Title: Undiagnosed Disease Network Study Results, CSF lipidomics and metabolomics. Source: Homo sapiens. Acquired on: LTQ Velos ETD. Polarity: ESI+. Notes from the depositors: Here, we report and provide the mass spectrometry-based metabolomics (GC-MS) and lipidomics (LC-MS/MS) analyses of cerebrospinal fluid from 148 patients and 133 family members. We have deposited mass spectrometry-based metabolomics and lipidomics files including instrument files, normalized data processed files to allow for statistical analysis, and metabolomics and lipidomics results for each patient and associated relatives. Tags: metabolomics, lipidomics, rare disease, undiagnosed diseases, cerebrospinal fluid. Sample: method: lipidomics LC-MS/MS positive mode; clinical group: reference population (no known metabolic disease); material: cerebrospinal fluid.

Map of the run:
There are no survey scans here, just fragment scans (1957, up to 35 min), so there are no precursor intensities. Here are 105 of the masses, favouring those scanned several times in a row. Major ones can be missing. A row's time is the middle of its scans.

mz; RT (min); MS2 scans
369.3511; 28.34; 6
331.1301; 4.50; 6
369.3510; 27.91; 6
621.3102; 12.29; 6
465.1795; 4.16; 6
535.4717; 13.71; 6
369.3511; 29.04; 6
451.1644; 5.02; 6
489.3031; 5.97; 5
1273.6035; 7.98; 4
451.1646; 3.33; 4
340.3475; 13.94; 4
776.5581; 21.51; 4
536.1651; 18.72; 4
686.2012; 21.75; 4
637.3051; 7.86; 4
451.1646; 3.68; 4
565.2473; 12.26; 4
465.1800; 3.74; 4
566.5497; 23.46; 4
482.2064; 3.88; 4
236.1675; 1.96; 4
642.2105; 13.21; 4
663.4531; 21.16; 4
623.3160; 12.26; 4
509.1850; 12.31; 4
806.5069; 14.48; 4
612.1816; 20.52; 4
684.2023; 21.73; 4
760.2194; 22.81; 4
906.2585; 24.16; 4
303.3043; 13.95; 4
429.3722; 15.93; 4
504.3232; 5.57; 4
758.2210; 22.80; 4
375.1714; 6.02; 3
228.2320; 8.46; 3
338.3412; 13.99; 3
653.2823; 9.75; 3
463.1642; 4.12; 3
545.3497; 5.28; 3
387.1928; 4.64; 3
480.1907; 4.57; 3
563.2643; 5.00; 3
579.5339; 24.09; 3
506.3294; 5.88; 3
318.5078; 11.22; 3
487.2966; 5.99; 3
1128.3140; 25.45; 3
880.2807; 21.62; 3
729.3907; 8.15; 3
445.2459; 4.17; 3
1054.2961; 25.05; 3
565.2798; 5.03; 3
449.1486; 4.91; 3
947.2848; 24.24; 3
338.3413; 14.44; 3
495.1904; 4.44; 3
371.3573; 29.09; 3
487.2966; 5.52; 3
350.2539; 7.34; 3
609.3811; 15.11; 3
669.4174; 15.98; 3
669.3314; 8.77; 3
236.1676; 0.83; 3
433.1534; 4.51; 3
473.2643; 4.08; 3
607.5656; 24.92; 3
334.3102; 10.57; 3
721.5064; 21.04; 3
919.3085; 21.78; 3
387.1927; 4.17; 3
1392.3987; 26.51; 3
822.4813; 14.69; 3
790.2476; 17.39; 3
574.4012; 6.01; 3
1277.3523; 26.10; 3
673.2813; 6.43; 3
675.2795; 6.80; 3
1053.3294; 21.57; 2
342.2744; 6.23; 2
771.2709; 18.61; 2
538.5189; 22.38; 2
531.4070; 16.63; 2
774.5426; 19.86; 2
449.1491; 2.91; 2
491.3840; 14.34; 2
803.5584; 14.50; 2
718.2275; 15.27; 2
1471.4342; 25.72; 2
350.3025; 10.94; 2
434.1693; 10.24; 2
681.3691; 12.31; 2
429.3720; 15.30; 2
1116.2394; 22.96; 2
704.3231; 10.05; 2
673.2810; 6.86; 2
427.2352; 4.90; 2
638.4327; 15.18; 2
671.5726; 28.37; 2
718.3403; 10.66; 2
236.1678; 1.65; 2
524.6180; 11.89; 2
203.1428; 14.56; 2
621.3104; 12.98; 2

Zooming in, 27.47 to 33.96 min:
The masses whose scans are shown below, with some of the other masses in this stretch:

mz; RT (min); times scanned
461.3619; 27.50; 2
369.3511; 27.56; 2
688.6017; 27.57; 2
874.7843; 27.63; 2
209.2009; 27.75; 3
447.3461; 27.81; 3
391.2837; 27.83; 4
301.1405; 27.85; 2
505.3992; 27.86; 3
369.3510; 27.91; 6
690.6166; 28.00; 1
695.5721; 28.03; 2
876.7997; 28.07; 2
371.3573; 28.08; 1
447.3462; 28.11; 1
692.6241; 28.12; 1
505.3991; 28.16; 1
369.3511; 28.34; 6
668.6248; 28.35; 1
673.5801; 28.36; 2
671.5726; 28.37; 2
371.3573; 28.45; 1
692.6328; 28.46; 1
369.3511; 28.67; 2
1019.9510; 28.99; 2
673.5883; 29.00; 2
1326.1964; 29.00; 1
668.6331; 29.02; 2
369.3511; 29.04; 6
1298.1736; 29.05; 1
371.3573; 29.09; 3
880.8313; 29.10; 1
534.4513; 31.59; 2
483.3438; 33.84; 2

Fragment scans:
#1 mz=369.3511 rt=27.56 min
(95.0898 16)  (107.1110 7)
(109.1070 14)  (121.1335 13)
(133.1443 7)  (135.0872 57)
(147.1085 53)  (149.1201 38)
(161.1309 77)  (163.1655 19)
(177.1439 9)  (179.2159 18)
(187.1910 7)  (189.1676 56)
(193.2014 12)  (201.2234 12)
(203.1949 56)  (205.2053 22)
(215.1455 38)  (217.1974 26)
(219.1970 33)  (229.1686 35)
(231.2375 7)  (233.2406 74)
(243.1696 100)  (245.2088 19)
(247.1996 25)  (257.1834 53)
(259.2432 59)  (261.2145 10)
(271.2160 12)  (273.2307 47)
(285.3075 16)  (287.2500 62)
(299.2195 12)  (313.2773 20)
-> Ion formula probably C27H45+. A better scan would help confirm this. Much of the strong signal is not assigned to this ion.

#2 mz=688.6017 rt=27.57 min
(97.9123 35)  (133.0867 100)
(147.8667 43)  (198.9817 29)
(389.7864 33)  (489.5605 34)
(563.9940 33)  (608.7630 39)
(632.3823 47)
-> Reads as inorganic or metal-containing ion.

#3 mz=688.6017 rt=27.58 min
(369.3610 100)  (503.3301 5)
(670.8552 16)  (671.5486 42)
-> Ion formula probably C47H78NO2+.

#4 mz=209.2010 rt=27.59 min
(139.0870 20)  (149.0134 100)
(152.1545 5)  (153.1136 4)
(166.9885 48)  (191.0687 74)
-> Composition C13H25N2+; not identified further. A better scan would help confirm this. Much of the strong signal is not assigned to this ion.

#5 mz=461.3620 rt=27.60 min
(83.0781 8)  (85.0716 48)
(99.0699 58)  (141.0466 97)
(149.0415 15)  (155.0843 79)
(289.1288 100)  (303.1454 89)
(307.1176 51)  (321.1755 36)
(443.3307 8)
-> Composition C29H49O4+; not identified further. A better scan would help confirm this. Much of the strong signal is not assigned to this ion.

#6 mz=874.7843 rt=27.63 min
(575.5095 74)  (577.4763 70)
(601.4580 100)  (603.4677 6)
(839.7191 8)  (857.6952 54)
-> Ion formula probably C55H104NO6+. Much of the strong signal is not assigned to this ion.

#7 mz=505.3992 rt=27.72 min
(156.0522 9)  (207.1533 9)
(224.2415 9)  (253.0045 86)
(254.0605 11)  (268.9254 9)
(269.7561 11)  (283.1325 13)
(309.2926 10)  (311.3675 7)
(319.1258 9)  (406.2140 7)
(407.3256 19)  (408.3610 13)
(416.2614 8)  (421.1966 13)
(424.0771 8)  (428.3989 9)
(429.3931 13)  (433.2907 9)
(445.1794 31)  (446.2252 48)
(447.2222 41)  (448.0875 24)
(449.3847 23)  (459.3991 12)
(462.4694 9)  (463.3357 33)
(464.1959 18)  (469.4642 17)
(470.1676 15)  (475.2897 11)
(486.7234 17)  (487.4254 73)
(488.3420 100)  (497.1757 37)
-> Ion formula probably C30H53N2O4+. A better scan would help confirm this.

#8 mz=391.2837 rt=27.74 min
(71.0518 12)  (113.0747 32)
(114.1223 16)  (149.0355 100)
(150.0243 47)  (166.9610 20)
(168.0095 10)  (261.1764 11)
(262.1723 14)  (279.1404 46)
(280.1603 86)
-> Ion formula probably C24H39O4+. A better scan would help confirm this. Much of the strong signal is not assigned to this ion.

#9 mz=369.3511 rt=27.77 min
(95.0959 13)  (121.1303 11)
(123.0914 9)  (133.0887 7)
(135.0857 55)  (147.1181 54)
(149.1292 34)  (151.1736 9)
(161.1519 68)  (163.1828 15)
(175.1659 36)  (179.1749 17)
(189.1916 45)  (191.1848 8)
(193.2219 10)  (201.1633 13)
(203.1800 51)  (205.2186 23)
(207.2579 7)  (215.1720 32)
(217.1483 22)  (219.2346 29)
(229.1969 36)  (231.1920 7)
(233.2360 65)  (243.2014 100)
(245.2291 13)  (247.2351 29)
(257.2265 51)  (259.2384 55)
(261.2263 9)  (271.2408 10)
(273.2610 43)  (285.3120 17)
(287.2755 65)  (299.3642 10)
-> Ion formula probably C27H45+. A better scan would help confirm this. Much of the strong signal is not assigned to this ion.

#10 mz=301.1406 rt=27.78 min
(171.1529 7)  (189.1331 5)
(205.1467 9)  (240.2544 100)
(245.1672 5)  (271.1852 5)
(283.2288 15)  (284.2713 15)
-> Ion formula probably C16H22NaO4+. A better scan would help confirm this.

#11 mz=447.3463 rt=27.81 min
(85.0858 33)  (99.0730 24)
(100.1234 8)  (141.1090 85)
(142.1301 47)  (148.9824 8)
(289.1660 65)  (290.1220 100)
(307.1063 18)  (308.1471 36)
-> Composition C28H47O4+; not identified further. A better scan would help confirm this. Much of the strong signal is not assigned to this ion.

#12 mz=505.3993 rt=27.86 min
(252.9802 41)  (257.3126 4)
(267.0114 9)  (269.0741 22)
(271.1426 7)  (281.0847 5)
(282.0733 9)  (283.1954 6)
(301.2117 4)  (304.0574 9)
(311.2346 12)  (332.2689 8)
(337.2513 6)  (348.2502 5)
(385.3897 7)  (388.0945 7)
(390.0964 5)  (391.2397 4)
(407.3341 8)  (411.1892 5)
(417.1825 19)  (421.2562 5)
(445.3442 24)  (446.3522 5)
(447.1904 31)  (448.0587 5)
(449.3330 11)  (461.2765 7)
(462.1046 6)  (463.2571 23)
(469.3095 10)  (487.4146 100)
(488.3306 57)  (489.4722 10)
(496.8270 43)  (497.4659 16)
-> Ion formula probably C30H53N2O4+. A better scan would help confirm this. Much of the strong signal is not assigned to this ion.

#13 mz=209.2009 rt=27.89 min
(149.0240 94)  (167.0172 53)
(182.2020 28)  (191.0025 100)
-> Composition C13H25N2+; not identified further. A better scan would help confirm this. Much of the strong signal is not assigned to this ion.

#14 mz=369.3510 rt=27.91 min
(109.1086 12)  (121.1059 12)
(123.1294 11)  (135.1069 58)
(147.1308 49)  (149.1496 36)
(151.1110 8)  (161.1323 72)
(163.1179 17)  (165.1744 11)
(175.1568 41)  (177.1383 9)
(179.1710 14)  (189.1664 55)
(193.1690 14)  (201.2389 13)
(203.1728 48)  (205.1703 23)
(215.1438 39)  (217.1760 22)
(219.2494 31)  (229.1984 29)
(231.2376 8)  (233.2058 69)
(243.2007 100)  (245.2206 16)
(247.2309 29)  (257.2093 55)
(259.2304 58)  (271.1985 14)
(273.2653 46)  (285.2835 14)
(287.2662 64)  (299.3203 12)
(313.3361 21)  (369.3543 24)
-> Ion formula probably C27H45+. A better scan would help confirm this. Much of the strong signal is not assigned to this ion.

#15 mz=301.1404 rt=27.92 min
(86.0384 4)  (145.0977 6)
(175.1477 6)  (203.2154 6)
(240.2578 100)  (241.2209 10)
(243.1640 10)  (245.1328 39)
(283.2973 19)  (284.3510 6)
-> Composition C16H22NaO4+; not identified further. Another ion of the same compound would help confirm this.

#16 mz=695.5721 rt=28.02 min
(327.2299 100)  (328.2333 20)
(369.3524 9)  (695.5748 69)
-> Likely the lipid CE 20:4 (C47H76O2, [M+Na]+).
Peak formulas, by exact mass: 695.5748 C47H76NaO2+ (precursor); 369.3524 C27H45+; 327.2299 C20H32NaO2+

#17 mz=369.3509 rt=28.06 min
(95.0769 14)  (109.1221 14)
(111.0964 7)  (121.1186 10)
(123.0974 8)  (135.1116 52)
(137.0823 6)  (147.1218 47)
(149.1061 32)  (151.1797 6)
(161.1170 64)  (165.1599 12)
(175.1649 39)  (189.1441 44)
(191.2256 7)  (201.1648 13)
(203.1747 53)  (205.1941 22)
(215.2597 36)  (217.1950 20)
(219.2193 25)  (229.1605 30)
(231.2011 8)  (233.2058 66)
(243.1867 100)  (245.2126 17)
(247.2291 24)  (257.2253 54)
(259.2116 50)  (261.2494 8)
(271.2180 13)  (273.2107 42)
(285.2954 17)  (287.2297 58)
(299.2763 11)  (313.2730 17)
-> Composition C27H45+; not identified further. A better scan would help confirm this. Much of the strong signal is not assigned to this ion.

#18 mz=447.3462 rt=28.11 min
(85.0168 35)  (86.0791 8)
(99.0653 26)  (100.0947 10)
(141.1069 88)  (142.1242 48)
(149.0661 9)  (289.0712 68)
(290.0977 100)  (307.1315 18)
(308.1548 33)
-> Ion formula probably C28H47O4+. A better scan would help confirm this. Much of the strong signal is not assigned to this ion.

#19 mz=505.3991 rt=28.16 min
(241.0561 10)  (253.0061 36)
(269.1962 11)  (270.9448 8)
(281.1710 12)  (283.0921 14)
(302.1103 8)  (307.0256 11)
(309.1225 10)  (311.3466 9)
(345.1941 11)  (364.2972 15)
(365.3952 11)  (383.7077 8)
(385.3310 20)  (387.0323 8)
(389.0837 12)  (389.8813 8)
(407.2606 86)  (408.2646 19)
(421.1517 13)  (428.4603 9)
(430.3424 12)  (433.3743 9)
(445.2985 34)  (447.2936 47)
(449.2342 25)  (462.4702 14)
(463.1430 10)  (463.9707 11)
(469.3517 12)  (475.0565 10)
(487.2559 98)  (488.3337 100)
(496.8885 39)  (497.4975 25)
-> Ion formula probably C30H53N2O4+. A better scan would help confirm this. Much of the strong signal is not assigned to this ion.

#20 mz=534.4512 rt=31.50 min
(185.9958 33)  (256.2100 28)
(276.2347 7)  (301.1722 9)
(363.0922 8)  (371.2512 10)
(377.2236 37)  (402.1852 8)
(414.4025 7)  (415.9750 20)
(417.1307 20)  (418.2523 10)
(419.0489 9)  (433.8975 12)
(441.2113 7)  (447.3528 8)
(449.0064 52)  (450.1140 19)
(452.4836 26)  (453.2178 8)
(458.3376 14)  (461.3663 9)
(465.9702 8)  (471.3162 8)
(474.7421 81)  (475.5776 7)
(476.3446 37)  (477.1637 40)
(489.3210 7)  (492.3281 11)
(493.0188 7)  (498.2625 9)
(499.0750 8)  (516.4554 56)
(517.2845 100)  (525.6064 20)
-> Ion formula probably C33H60NO4+. A better scan would help confirm this. Much of the strong signal is not assigned to this ion.

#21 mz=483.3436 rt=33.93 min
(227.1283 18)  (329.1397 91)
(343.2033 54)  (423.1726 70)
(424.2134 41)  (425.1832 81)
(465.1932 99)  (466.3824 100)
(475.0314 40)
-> Ion formula probably C29H48NaO4+. Another ion of the same compound would help confirm this.

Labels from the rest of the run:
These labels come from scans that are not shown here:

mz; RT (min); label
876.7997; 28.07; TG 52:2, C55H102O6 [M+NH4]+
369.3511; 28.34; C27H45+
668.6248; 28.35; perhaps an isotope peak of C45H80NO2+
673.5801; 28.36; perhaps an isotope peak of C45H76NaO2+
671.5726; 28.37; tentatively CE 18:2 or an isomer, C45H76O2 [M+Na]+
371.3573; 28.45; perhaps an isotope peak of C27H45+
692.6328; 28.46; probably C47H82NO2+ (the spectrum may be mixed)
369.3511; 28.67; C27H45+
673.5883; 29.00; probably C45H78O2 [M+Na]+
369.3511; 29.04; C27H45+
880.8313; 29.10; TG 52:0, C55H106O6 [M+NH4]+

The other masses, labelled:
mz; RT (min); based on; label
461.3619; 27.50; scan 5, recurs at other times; probably C29H49O4+ (the spectrum may be mixed) (perhaps background, or a peak's tail)
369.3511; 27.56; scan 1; tentatively C27H45+ (the spectrum may be mixed)
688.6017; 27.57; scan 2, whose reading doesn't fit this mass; not assigned
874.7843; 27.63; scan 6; tentatively C55H104NO6+ (the spectrum may be mixed)
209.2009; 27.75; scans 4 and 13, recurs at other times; probably C13H25N2+ (the spectrum may be mixed) (perhaps background, or a peak's tail)
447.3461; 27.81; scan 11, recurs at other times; probably C28H47O4+ (the spectrum may be mixed) (perhaps background, or a peak's tail)
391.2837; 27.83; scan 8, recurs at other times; tentatively C24H39O4+ (the spectrum may be mixed) (perhaps background, or a peak's tail)
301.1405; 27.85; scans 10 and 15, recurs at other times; tentatively C16H22NaO4+ (perhaps background, or a peak's tail)
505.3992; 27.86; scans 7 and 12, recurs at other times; tentatively C30H53N2O4+ (perhaps background, or a peak's tail)
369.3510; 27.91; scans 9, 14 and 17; tentatively C27H45+ (the spectrum may be mixed)
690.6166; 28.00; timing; probably [M+NH4]+ of the molecule that gives 695.5721 (likely CE 20:4)
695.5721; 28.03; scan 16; likely CE 20:4, C47H76O2 [M+Na]+
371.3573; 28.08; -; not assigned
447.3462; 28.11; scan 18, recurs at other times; tentatively C28H47O4+ (the spectrum may be mixed) (perhaps background, or a peak's tail)
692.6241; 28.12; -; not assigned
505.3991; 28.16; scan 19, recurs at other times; tentatively C30H53N2O4+ (the spectrum may be mixed) (perhaps background, or a peak's tail)
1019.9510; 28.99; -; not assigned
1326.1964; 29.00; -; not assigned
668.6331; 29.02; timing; probably [M+NH4]+ of the molecule that gives 673.5883 (C45H78O2)
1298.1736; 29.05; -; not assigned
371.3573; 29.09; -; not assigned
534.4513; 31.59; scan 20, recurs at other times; tentatively C33H60NO4+ (the spectrum may be mixed) (perhaps background, or a peak's tail)
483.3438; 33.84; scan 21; tentatively C29H48NaO4+

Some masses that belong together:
- At 28.03 min, 2 masses probably come from one molecule, likely CE 20:4 (C47H76O2): 695.5721 [M+Na]+ and 690.6166 [M+NH4]+.
- At 29.00 min, 2 masses probably come from one molecule, C45H78O2: 673.5883 [M+Na]+ and 668.6331 [M+NH4]+.